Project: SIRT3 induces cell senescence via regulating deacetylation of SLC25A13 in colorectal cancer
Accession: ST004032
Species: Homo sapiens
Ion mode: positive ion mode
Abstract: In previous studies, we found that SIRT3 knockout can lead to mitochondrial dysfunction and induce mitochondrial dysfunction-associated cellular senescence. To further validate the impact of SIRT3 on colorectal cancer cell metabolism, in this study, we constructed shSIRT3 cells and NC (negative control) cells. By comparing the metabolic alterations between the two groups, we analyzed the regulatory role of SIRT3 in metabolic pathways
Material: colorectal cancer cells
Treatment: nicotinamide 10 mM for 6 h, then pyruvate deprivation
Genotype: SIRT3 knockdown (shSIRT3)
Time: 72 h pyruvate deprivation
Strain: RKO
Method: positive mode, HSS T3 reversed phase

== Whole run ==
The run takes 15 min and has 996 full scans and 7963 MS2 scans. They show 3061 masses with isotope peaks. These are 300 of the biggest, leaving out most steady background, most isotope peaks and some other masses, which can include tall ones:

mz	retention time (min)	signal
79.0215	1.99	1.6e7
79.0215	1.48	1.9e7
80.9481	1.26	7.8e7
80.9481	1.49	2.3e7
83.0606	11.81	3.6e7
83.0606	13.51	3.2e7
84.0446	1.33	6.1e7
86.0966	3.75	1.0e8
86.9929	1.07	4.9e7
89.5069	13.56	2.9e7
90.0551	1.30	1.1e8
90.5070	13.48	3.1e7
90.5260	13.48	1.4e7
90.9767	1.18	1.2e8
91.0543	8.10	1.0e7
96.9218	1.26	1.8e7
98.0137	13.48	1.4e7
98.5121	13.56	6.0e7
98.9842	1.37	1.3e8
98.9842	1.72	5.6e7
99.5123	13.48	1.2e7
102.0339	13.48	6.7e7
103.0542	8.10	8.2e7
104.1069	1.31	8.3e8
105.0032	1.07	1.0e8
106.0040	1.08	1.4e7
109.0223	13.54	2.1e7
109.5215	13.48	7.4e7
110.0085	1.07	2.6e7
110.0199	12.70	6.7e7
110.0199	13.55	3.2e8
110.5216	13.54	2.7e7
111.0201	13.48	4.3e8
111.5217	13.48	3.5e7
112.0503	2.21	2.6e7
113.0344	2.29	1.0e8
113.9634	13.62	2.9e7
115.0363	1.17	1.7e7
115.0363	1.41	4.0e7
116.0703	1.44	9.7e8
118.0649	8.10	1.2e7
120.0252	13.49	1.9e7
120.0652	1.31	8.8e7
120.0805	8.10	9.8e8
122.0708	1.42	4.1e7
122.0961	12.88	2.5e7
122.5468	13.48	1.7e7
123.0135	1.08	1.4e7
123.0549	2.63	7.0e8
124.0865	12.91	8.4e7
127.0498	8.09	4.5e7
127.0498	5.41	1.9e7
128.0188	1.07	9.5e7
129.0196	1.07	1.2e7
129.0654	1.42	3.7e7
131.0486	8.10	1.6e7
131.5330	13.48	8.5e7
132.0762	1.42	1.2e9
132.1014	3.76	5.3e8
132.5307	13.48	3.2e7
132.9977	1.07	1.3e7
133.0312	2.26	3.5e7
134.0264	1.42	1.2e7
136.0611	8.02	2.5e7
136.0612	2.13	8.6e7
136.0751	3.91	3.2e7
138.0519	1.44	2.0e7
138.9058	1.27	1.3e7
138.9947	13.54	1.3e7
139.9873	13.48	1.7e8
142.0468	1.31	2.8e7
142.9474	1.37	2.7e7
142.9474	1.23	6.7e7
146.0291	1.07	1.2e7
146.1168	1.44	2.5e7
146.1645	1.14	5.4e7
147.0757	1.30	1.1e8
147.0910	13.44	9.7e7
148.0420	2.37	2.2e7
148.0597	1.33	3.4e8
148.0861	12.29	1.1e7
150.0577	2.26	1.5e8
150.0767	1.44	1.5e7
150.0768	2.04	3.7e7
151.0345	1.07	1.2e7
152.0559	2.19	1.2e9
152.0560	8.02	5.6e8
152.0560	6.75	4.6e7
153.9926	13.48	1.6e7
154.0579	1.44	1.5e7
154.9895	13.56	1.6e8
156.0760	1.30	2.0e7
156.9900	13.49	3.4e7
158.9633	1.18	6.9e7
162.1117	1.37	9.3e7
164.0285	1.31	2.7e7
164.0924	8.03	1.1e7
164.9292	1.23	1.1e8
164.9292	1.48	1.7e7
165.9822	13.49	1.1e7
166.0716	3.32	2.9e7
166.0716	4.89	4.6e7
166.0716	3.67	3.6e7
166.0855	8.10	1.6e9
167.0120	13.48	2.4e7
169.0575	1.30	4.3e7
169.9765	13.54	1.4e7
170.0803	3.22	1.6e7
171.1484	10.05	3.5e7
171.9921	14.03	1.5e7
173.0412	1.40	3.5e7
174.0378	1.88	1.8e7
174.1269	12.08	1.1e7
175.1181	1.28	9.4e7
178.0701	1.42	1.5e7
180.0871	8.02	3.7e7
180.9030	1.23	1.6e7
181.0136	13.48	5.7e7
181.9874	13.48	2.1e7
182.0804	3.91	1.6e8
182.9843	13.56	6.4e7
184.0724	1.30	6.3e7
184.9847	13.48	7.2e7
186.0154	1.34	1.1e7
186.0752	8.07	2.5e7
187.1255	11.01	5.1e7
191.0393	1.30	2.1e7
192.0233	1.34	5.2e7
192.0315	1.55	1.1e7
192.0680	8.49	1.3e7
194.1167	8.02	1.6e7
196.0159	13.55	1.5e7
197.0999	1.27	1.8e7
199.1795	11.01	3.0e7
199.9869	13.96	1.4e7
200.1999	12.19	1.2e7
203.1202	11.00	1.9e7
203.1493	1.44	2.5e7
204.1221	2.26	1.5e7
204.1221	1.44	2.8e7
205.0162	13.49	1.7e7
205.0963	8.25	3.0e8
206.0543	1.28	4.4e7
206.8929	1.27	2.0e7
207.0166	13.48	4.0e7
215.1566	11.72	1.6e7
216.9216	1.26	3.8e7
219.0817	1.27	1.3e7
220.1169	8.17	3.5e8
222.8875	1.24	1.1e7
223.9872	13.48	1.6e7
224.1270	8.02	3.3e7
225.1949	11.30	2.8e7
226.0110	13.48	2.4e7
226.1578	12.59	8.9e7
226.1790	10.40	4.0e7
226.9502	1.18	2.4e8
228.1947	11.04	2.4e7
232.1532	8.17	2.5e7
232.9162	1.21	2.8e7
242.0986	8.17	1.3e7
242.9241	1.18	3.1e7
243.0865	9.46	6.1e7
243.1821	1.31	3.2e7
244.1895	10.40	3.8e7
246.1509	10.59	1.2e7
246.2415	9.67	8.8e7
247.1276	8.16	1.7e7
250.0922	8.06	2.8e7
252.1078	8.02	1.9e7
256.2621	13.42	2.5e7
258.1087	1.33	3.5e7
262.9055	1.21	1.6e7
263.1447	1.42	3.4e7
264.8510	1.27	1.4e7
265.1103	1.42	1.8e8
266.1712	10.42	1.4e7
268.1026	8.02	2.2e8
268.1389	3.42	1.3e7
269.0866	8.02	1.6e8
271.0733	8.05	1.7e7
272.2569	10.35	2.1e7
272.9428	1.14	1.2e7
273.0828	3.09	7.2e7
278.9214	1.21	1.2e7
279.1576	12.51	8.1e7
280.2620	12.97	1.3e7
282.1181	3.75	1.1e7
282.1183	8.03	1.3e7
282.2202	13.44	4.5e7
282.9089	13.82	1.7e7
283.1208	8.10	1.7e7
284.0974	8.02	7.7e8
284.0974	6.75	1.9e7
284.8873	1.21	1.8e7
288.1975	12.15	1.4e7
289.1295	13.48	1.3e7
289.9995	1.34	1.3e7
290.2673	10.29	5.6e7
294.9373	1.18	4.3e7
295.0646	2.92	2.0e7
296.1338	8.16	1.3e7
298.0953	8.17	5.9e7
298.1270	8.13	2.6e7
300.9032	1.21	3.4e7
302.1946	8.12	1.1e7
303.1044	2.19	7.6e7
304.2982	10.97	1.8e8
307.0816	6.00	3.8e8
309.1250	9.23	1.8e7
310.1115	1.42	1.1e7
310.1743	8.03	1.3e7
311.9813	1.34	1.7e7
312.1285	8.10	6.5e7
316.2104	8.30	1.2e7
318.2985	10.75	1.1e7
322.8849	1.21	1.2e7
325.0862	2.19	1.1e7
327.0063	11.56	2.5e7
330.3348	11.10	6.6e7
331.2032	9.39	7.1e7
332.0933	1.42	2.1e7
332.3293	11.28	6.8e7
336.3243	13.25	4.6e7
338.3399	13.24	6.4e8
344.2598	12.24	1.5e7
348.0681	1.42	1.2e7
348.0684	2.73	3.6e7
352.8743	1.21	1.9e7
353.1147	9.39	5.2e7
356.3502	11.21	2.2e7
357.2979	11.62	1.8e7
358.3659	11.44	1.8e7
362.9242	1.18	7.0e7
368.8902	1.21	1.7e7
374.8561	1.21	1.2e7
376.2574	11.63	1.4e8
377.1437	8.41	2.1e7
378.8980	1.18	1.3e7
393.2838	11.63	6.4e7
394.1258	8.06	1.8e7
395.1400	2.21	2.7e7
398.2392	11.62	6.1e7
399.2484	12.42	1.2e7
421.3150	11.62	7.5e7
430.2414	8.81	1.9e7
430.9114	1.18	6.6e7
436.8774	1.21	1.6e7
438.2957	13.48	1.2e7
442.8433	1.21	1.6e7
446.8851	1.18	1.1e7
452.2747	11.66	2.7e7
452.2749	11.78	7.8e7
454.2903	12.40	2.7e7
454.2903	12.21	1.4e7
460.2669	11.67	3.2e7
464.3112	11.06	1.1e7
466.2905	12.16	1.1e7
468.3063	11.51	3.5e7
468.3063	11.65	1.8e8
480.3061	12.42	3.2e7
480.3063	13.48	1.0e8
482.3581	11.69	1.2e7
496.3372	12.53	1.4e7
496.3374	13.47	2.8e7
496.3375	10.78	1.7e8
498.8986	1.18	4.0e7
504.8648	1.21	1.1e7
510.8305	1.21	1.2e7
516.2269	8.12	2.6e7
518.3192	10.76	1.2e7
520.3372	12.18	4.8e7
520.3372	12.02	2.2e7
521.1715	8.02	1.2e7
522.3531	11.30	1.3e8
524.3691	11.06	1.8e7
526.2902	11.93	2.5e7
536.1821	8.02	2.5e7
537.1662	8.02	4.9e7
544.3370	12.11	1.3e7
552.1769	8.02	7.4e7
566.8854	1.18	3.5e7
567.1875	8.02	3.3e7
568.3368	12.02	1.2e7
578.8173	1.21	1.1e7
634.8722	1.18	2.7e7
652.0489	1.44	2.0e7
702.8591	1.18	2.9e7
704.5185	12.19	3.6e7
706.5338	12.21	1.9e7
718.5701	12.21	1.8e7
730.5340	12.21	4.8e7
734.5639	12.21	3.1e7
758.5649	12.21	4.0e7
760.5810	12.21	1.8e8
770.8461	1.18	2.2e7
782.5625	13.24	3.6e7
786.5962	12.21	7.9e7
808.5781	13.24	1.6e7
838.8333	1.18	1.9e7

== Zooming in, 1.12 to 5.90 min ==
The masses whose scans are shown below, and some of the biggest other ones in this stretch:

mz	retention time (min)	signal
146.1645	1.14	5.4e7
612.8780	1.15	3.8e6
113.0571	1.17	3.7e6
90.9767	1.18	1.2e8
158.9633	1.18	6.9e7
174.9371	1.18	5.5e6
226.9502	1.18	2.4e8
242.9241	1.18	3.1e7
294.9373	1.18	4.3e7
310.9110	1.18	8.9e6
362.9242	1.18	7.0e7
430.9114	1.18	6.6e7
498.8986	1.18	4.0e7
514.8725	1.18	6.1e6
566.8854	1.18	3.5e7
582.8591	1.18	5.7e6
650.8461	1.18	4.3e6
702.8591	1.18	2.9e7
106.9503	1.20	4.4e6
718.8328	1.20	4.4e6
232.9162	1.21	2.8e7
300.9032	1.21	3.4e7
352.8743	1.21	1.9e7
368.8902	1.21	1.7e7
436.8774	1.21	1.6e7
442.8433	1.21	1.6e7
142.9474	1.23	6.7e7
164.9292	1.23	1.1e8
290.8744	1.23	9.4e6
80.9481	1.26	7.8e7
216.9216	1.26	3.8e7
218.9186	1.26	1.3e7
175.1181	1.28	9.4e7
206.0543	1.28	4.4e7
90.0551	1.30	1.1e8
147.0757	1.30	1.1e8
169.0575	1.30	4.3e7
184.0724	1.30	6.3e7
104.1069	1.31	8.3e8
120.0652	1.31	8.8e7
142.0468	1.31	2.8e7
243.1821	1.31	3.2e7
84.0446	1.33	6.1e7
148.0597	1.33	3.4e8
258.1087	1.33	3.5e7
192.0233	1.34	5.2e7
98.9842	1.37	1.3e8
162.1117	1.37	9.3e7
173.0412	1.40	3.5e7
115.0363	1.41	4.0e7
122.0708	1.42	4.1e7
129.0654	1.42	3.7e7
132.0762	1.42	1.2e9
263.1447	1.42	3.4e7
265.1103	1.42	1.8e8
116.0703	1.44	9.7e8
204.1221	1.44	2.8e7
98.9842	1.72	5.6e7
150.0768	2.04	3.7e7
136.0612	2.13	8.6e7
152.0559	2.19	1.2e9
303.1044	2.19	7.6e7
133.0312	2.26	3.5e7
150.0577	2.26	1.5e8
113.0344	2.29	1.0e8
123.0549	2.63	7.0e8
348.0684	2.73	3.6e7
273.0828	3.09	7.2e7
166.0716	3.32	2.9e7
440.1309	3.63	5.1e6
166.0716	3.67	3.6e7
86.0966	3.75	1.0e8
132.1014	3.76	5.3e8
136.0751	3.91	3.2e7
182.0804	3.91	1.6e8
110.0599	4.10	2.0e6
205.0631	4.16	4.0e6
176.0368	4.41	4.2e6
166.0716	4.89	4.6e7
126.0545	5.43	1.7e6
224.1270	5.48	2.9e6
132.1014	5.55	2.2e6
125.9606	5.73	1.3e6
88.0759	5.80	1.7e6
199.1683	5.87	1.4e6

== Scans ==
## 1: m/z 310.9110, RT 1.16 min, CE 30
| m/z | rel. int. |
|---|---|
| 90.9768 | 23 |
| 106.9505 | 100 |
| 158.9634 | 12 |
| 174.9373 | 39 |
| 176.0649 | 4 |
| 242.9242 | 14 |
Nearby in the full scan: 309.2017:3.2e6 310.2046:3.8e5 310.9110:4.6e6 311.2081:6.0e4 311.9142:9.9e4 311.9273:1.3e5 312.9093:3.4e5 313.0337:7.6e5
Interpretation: Likely inorganic or metal-containing ion. Estimated probability 0.80.

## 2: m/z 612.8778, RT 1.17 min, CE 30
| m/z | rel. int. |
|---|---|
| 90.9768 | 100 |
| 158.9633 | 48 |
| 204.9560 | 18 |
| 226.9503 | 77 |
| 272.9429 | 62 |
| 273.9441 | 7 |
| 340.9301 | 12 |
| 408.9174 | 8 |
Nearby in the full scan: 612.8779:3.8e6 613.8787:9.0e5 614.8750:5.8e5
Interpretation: Likely inorganic or metal-containing ion. Estimated probability 0.80.

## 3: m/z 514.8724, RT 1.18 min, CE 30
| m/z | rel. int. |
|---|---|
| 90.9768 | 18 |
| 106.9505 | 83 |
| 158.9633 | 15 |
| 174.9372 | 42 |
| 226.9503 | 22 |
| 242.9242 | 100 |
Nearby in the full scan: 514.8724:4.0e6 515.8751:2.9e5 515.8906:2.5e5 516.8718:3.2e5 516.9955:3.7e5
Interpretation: Likely inorganic or metal-containing ion. Estimated probability 0.80.

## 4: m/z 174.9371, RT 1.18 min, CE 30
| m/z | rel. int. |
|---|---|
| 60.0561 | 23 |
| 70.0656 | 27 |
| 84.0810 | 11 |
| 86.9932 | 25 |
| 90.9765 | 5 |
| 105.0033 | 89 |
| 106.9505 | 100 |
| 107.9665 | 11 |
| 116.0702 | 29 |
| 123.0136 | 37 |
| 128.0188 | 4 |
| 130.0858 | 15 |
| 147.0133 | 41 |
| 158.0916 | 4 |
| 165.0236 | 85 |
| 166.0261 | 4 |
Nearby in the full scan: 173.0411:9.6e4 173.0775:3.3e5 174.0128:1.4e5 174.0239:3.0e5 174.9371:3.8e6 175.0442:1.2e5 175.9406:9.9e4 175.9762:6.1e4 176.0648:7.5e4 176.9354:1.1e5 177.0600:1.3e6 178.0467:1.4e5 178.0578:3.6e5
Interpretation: Unassigned.

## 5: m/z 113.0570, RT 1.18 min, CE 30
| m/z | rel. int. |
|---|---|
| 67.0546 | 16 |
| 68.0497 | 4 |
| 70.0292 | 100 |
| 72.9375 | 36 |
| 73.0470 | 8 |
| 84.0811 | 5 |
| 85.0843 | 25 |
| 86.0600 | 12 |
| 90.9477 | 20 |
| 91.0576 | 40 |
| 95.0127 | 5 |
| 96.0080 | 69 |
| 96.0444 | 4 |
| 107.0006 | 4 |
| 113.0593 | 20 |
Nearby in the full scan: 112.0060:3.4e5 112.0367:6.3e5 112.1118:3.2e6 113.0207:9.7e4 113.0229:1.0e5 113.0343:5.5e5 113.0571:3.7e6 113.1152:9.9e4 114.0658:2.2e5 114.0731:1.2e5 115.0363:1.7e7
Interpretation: Fragments with one fitting formula: 70.0292 C3H4NO+.

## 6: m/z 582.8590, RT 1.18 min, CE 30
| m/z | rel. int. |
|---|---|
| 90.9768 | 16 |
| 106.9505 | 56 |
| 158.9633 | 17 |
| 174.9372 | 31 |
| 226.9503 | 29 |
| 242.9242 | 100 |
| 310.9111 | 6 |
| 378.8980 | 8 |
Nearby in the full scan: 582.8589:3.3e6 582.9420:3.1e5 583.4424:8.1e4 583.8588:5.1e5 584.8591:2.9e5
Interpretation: Likely inorganic or metal-containing ion. Estimated probability 0.80.

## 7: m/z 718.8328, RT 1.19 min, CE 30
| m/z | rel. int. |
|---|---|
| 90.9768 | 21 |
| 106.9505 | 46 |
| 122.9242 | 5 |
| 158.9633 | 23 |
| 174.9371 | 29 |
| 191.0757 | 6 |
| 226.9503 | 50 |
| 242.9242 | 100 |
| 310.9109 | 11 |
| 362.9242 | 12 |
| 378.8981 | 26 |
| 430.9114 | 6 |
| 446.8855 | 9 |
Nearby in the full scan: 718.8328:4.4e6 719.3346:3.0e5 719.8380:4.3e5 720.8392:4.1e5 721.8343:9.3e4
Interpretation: Probably not a sample metabolite as such: salt cluster ion, C10H10O20Na10K+. Estimated probability 0.83.

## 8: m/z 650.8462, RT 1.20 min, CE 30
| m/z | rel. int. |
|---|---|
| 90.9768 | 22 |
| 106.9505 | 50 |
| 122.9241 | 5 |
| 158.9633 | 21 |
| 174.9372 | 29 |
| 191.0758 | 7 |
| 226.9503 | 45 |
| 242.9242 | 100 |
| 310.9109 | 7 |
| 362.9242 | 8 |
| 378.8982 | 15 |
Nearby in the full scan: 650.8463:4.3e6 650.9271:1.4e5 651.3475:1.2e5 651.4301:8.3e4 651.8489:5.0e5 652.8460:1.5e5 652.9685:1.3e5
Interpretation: Likely inorganic or metal-containing ion. Estimated probability 0.80.

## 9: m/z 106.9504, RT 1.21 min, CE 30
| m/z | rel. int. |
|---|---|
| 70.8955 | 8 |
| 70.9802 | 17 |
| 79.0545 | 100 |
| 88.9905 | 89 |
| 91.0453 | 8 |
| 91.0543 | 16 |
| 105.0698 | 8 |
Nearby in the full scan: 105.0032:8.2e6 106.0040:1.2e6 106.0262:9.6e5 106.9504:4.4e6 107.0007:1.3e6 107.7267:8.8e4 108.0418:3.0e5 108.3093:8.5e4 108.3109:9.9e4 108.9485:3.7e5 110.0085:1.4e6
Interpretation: Unknown.

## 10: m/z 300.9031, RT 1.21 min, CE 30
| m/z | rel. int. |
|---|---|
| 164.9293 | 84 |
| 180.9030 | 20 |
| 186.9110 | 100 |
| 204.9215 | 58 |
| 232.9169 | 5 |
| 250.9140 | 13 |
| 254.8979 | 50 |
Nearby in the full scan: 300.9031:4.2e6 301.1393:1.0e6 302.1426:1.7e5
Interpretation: Likely inorganic or metal-containing ion. Estimated probability 0.80.

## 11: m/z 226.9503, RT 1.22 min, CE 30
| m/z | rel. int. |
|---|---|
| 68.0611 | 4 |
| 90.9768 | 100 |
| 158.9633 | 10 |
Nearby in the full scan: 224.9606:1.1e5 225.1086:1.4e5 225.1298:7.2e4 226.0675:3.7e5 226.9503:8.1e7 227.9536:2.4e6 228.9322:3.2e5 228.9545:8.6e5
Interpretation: Likely salt cluster ion. A better scan would help confirm this. Estimated probability 0.95.

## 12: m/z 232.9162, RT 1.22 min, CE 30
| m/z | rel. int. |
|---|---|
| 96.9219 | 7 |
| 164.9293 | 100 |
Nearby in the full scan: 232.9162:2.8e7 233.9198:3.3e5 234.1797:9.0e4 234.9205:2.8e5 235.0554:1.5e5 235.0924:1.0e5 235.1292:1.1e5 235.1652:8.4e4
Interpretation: Likely inorganic or metal-containing ion. Estimated probability 0.80.

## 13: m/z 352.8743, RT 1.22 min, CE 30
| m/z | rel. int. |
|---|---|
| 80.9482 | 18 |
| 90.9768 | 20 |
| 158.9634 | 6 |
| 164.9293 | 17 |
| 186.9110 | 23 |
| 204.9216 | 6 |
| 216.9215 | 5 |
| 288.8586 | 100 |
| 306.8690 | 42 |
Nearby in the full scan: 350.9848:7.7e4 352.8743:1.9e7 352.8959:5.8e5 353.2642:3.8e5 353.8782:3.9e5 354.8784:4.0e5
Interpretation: Likely inorganic or metal-containing ion. Estimated probability 0.80.

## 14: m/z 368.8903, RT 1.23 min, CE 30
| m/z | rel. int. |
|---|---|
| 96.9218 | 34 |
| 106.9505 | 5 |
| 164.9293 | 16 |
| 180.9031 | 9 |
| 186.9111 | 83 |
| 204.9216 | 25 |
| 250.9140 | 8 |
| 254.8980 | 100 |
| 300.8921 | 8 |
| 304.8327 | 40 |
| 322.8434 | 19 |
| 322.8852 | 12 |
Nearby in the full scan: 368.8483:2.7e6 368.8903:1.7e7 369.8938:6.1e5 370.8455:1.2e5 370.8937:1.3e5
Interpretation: Likely inorganic or metal-containing ion. Estimated probability 0.80.

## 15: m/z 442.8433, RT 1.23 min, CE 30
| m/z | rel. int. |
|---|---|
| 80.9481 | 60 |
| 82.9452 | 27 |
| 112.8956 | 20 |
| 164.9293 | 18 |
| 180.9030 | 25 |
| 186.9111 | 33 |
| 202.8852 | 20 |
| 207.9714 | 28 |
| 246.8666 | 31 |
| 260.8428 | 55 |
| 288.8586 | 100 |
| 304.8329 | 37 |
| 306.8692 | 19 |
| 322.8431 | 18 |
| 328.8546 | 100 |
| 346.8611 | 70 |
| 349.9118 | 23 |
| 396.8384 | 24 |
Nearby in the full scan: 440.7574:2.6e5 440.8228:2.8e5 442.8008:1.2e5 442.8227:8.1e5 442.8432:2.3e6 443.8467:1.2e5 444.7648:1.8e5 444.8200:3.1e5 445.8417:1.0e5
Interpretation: Likely inorganic or metal-containing ion. Estimated probability 0.80.

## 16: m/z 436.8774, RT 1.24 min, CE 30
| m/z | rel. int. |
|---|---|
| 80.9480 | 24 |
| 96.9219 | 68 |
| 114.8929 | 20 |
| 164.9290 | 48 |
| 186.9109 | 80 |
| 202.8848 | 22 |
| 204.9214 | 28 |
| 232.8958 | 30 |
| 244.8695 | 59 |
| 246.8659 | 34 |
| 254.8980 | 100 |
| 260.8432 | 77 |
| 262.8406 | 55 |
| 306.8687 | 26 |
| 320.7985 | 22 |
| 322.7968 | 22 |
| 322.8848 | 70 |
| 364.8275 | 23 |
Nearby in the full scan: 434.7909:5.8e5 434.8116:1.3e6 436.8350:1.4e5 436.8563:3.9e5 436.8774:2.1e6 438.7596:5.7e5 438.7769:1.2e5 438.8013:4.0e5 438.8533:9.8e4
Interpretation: Likely inorganic or metal-containing ion. Estimated probability 0.80.

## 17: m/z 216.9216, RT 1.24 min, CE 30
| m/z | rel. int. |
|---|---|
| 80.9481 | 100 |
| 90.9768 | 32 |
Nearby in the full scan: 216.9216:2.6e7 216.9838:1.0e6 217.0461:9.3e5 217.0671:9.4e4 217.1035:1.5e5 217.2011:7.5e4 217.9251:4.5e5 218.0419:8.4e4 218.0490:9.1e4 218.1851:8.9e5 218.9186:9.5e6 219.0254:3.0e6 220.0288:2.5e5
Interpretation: Probably not a sample metabolite as such: salt cluster ion, C2H2O4ClNa4+. Estimated probability 0.97.

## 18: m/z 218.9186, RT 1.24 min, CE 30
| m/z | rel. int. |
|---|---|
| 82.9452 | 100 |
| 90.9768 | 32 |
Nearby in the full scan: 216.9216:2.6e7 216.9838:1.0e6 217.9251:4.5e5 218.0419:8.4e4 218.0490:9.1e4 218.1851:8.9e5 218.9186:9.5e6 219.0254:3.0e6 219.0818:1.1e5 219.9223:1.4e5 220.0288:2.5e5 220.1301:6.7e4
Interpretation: Ion formula probably C3HCl2F3NaO2+. Estimated probability 0.58.
Peak assignments: 82.9452 CHCl2+
Chance of each structure for C3HCl2F3O2 [M+Na]+: dichloromethyl 2,2,2-trifluoroacetate, O=C(OC(Cl)Cl)C(F)(F)F (0.36); other (0.64)

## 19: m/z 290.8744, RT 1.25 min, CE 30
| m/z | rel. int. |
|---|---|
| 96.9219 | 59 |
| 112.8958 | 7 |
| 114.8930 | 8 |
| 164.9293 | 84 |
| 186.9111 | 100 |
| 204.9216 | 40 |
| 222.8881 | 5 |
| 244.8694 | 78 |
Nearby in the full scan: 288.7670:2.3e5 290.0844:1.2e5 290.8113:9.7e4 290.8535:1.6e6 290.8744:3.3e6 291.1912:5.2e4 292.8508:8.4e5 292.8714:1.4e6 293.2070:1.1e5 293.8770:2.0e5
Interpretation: Likely inorganic or metal-containing ion. Estimated probability 0.80.

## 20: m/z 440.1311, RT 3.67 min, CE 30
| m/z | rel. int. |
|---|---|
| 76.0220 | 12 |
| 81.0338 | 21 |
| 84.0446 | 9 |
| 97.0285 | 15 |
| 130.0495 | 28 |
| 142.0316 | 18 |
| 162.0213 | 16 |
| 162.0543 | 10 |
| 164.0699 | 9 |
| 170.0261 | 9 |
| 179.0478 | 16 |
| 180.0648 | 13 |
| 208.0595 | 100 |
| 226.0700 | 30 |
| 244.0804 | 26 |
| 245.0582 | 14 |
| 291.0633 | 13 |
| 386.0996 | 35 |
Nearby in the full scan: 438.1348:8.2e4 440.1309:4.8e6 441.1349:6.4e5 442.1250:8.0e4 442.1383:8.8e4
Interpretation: Likely formula C15H25N3O10S ([M+H]+, ion C15H26N3O10S+). Estimated probability 0.96.
Peak assignments: 76.0220 C2H6NS+; 81.0338 C5H5O+; 84.0446 C4H6NO+; 97.0285 C5H5O2+; 130.0495 C5H8NO3+; 142.0316 C6H8NOS+; 162.0213 C5H8NO3S+; 162.0543 C9H8NO2+; 164.0699 C9H10NO2+; 170.0261 C7H8NO2S+; 179.0478 C5H11N2O3S+; 180.0648 C9H10NO3+; 208.0595 C10H10NO4+; 226.0700 C10H12NO5+; 244.0804 C10H14NO6+; 245.0582 C9H13N2O4S+; 291.0633 C10H15N2O6S+
Chance of each structure for C15H25N3O10S [M+H]+: O=C(O)CNC(=O)C(CS)NC(=O)CCC(NCC1(O)OCC(O)C1O)C(=O)O (in silico) (0.05); O=CC(NC(CCC(=O)NC(CS)C(=O)NCC(=O)O)C(=O)O)C(O)C(O)CO (in silico) (0.04); O=CC(O)C(O)C(O)CNC(CCC(=O)NC(CS)C(=O)NCC(=O)O)C(=O)O (in silico) (0.03); other (0.88)

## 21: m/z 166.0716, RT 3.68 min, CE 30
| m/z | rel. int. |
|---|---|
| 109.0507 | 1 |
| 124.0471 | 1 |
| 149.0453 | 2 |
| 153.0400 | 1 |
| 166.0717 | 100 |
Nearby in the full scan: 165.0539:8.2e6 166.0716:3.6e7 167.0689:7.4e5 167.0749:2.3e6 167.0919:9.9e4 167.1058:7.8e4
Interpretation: Likely formula C6H7N5O ([M+H]+, ion C6H8N5O+). Estimated probability 0.94.
Peak assignments: 109.0507 C4H5N4+ (loss of C2H3NO); 149.0453 C6H5N4O+ (loss of NH3); 166.0717 precursor
Chance of each structure for C6H7N5O [M+H]+: 7-MeG, Cn1cnc2nc(N)nc(O)c21 (0.38); 9-Methylguanine, Cn1cnc2c(O)nc(N)nc21 (0.12); 6-amino-3-methyl-7H-purin-2-one, Cn1c(=O)nc(N)c2[nH]cnc21 (0.08); 1-Methylguanine, Cn1c(N)nc2nc[nH]c2c1=O (0.06); other (0.36)

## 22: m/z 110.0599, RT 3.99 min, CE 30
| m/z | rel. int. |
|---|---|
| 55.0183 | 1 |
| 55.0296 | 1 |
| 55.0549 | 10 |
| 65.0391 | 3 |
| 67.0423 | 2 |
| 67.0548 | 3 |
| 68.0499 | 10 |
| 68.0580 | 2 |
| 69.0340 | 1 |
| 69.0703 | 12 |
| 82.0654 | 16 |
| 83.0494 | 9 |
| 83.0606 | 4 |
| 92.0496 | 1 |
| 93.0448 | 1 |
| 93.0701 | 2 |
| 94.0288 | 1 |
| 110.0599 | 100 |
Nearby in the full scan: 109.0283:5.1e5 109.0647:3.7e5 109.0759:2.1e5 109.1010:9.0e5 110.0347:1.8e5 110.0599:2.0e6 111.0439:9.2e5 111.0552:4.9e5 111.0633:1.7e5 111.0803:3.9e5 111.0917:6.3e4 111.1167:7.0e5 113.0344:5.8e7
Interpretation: Composition C6H8NO+; not identified further. Estimated probability 0.95.
Peak assignments: 55.0183 C3H3O+ (loss of C3H5N); 55.0549 C4H7+ (loss of C2HNO); 65.0391 C5H5+ (loss of CH3NO); 67.0548 C5H7+ (loss of HNCO); 68.0499 C4H6N+ (loss of C2H2O); 69.0340 C4H5O+ (loss of C2H3N); 82.0654 C5H8N+ (loss of CO); 83.0494 C5H7O+ (loss of HCN); 92.0496 C6H6N+ (loss of H2O); 94.0288 C5H4NO+ (loss of CH4); 110.0599 precursor

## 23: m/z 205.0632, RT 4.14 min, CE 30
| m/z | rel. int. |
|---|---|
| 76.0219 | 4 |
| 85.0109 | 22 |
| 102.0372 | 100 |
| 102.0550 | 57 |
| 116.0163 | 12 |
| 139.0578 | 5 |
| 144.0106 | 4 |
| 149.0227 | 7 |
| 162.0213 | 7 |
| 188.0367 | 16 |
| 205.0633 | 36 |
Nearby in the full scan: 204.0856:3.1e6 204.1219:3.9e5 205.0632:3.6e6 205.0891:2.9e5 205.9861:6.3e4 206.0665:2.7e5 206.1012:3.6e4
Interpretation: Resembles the [M+H]+ spectrum of Cys-gly (NC(CS)C(O)=NCC(=O)O, m/z 179.0485); the precursor differs by +C2H2. Ion C7H13N2O3S+, neutral C7H12N2O3S. Suggests C2H2 more (two carbons and a double bond). The formula is firmer than the structure.
Peak assignments: 76.0219 C2H6NS+; 85.0109 C4H5S+; 102.0372 C4H8NS+; 102.0550 C4H8NO2+; 116.0163 C4H6NOS+ (loss of C3H7NO2); 144.0106 C5H6NO2S+ (loss of C2H7NO); 162.0213 C5H8NO3S+ (loss of C2H5N); 188.0367 C7H10NO3S+ (loss of NH3); 205.0633 precursor

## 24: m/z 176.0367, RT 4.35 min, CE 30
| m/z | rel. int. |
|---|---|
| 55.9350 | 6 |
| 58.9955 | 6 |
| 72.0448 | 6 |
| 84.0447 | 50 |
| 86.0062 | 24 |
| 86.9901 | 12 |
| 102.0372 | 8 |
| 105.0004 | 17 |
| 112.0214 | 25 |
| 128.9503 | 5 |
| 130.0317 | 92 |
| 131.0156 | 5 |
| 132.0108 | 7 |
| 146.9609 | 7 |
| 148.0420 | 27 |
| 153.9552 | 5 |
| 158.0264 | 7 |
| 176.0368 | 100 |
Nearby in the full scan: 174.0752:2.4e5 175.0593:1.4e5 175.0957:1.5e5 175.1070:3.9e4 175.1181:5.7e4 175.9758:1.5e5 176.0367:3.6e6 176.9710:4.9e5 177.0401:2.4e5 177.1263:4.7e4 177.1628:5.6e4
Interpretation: Ion formula probably C6H10NO3S+. Estimated probability 0.90.
Peak assignments: 58.9955 C2H3S+; 72.0448 C3H6NO+; 84.0447 C4H6NO+ (loss of C2H4O2S); 86.0062 C3H4NS+ (loss of C3H6O3); 86.9901 C3H3OS+ (loss of C3H7NO2); 102.0372 C4H8NS+ (loss of C2H2O3); 105.0004 C3H5O2S+ (loss of C3H5NO); 112.0214 C5H6NS+ (loss of CH2O2 + H2O); 130.0317 C5H8NOS+ (loss of CH2O2); 131.0156 C5H7O2S+ (loss of CH3NO); 132.0108 C4H6NO2S+ (loss of C2H4O); 148.0420 C5H10NO2S+ (loss of CO); 158.0264 C6H8NO2S+ (loss of H2O); 176.0368 precursor

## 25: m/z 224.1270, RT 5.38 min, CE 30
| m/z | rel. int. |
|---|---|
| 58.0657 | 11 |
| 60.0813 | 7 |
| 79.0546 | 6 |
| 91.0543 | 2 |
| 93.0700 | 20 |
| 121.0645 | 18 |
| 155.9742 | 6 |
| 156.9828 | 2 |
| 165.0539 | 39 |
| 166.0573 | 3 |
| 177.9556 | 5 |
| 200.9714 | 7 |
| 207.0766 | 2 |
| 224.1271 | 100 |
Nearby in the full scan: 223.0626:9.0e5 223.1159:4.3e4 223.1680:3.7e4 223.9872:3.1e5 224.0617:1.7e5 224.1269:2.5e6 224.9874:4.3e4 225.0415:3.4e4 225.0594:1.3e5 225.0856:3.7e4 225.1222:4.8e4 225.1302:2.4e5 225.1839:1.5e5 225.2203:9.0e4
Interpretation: Composition C12H18NO3+; not identified further. Estimated probability 1.00.
Peak assignments: 58.0657 C3H8N+; 60.0813 C3H10N+; 79.0546 C6H7+; 91.0543 C7H7+; 93.0700 C7H9+; 121.0645 C8H9O+; 165.0539 C9H9O3+ (loss of C3H9N); 224.1271 precursor

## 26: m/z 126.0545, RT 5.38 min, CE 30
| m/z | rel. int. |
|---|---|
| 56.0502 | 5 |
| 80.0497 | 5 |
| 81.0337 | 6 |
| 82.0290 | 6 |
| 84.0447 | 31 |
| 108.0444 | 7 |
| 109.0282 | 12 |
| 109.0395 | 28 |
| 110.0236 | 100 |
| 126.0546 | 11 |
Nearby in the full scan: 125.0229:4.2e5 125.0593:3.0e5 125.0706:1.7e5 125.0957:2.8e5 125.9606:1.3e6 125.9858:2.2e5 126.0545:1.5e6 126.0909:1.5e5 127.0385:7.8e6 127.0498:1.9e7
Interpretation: Composition C6H8NO2+; not identified further. Estimated probability 0.92.
Peak assignments: 56.0502 C3H6N+ (loss of C3H2O2); 80.0497 C5H6N+ (loss of CH2O2); 81.0337 C5H5O+ (loss of CH3NO); 82.0290 C4H4NO+ (loss of C2H4O); 84.0447 C4H6NO+ (loss of C2H2O); 108.0444 C6H6NO+ (loss of H2O); 109.0282 C6H5O2+ (loss of NH3); 110.0236 C5H4NO2+ (loss of CH4); 126.0546 precursor

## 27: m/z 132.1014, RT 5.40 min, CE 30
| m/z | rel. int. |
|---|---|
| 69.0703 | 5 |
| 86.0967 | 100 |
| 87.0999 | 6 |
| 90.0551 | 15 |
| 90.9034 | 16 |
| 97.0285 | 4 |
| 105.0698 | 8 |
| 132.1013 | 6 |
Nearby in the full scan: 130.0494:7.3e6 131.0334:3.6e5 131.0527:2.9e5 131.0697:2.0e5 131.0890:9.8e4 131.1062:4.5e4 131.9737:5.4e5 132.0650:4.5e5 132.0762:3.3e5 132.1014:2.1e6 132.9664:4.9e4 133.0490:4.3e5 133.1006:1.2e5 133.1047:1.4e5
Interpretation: Likely formula C6H13NO2 ([M+H]+, ion C6H14NO2+). Estimated probability 0.95. Likely class: Carboxylic acids and derivatives.
Peak assignments: 69.0703 C5H9+ (loss of CH5NO2); 86.0967 C5H12N+ (loss of CH2O2); 90.0551 C3H8NO2+ (loss of C3H6); 132.1013 precursor
Chance of each structure for C6H13NO2 [M+H]+: Leucine, CC(C)CC(N)C(=O)O (0.40); Isoleucine, CCC(C)C(N)C(=O)O (0.06); other (0.54)

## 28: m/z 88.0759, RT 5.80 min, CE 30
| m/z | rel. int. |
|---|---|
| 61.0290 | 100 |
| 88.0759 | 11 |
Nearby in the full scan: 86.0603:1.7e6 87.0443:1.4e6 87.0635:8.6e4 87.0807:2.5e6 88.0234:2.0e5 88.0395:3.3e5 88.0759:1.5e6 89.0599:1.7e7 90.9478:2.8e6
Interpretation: Ion formula probably C4H10NO+. Some main peaks are unassigned, so the spectrum may be mixed.

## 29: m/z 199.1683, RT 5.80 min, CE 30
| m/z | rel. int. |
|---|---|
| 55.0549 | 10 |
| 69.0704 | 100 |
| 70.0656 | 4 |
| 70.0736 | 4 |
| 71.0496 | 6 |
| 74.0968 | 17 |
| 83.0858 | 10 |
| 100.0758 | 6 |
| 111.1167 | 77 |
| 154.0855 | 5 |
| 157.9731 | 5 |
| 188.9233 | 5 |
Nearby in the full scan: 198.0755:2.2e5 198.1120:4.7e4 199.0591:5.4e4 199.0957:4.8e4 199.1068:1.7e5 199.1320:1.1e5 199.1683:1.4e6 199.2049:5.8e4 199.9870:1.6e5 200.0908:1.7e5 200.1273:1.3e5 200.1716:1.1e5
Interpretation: Likely formula C12H22O2 ([M+H]+, ion C12H23O2+). Estimated probability 0.88.
Peak assignments: 55.0549 C4H7+; 69.0704 C5H9+; 71.0496 C4H7O+; 83.0858 C6H11+; 111.1167 C8H15+ (loss of C4H8O2)

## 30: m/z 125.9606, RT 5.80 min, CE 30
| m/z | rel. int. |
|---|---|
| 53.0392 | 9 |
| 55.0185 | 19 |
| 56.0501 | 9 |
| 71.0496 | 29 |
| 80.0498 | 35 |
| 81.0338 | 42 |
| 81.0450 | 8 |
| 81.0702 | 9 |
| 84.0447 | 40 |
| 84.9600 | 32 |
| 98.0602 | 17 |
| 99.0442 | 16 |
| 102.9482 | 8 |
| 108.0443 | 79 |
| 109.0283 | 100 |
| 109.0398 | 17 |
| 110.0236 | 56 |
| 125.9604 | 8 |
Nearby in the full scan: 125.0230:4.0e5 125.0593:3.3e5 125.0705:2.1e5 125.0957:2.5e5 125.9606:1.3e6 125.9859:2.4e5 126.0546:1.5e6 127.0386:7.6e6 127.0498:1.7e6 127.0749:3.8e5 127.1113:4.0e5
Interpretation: Unknown. The spectrum may be mixed.

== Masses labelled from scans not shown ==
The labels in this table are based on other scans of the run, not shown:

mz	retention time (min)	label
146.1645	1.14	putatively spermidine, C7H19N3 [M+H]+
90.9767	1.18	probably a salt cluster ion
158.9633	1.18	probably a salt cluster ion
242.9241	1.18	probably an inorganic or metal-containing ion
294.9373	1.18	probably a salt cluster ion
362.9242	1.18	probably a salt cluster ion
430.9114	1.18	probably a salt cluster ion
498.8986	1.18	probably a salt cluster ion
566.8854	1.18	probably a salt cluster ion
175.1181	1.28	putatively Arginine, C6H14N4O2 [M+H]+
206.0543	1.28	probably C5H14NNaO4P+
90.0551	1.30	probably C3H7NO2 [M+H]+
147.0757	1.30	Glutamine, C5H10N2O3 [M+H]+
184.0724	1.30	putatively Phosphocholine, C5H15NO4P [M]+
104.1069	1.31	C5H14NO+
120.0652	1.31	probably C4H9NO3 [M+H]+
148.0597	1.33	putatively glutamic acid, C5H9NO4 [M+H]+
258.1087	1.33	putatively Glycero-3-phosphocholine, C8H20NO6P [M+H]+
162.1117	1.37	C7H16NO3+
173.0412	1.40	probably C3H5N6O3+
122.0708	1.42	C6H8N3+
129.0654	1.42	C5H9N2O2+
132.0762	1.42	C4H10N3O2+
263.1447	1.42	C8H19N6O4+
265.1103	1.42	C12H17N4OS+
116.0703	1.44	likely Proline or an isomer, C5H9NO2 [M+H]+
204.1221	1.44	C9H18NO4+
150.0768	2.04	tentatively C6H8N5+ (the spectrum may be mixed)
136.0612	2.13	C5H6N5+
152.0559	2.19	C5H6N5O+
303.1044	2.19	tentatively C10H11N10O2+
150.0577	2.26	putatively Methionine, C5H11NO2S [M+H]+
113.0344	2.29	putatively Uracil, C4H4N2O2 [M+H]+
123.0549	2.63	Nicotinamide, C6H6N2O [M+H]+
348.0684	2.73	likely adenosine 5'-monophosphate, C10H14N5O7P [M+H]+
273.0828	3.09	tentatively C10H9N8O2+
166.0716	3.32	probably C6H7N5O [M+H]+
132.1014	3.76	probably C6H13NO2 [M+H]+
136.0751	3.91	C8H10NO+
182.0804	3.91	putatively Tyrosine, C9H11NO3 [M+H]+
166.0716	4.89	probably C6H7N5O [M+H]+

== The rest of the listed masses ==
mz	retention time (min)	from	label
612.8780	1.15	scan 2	probably an inorganic or metal-containing ion
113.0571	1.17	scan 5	unknown
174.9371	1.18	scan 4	unknown
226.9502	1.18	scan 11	probably a salt cluster ion
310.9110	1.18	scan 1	probably an inorganic or metal-containing ion
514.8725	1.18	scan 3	probably an inorganic or metal-containing ion
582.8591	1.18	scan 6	probably an inorganic or metal-containing ion
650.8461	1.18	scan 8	probably an inorganic or metal-containing ion
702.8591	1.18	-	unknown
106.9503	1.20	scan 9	unknown
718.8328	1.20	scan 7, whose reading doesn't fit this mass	unknown
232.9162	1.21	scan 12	probably an inorganic or metal-containing ion
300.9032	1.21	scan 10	probably an inorganic or metal-containing ion
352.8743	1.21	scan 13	probably an inorganic or metal-containing ion
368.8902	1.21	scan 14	probably an inorganic or metal-containing ion
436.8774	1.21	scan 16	probably an inorganic or metal-containing ion
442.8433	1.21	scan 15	probably an inorganic or metal-containing ion
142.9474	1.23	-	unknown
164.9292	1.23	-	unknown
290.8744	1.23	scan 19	probably an inorganic or metal-containing ion
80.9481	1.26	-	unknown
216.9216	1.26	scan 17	probably a salt cluster ion
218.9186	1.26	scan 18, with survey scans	probably an isotope peak of 216.9216, and not the ion that its scan alone suggests
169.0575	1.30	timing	probably [M+Na]+ of the molecule that gives 147.0757 (Glutamine)
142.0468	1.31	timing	probably [M+Na]+ of the molecule that gives 120.0652 (C4H9NO3)
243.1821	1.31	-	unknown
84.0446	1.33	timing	probably [M+H-2H2O]+ of the molecule that gives 120.0652 (C4H9NO3)
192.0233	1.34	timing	probably [M+2Na-H]+ of the molecule that gives 148.0597 (putatively glutamic acid)
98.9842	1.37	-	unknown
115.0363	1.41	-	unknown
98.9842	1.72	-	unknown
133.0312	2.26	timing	probably [M+H-NH3]+ of the molecule that gives 150.0577 (putatively Methionine)
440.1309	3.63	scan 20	probably C15H25N3O10S [M+H]+
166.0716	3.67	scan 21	probably C6H7N5O [M+H]+
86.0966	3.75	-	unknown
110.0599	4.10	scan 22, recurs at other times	C6H8NO+ (perhaps background, or a peak's tail)
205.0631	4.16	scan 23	probably C7H12N2O3S [M+H]+
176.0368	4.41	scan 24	tentatively C6H10NO3S+
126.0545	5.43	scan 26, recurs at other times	C6H8NO2+ (perhaps background, or a peak's tail)
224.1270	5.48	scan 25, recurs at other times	C12H18NO3+ (perhaps background, or a peak's tail)
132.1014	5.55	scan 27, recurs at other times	probably C6H13NO2 [M+H]+ (perhaps background, or a peak's tail)
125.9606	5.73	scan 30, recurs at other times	unknown (perhaps background, or a peak's tail)
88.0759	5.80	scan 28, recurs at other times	tentatively C4H10NO+ (the spectrum may be mixed) (perhaps background, or a peak's tail)
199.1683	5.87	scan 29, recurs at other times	probably C12H22O2 [M+H]+ (perhaps background, or a peak's tail)

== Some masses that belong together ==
- At 1.30 min, 2 masses probably come from one molecule, Glutamine (C5H10N2O3): 147.0757 [M+H]+ and 169.0575 [M+Na]+.
- At 1.31 min, 3 masses probably come from one molecule, C4H9NO3: 120.0652 [M+H]+, 142.0468 [M+Na]+ and 84.0446 [M+H-2H2O]+.
- At 1.33 min, 2 masses probably come from one molecule, putatively glutamic acid (C5H9NO4): 148.0597 [M+H]+ and 192.0233 [M+2Na-H]+.
- At 2.26 min, 2 masses probably come from one molecule, putatively Methionine (C5H11NO2S): 150.0577 [M+H]+ and 133.0312 [M+H-NH3]+.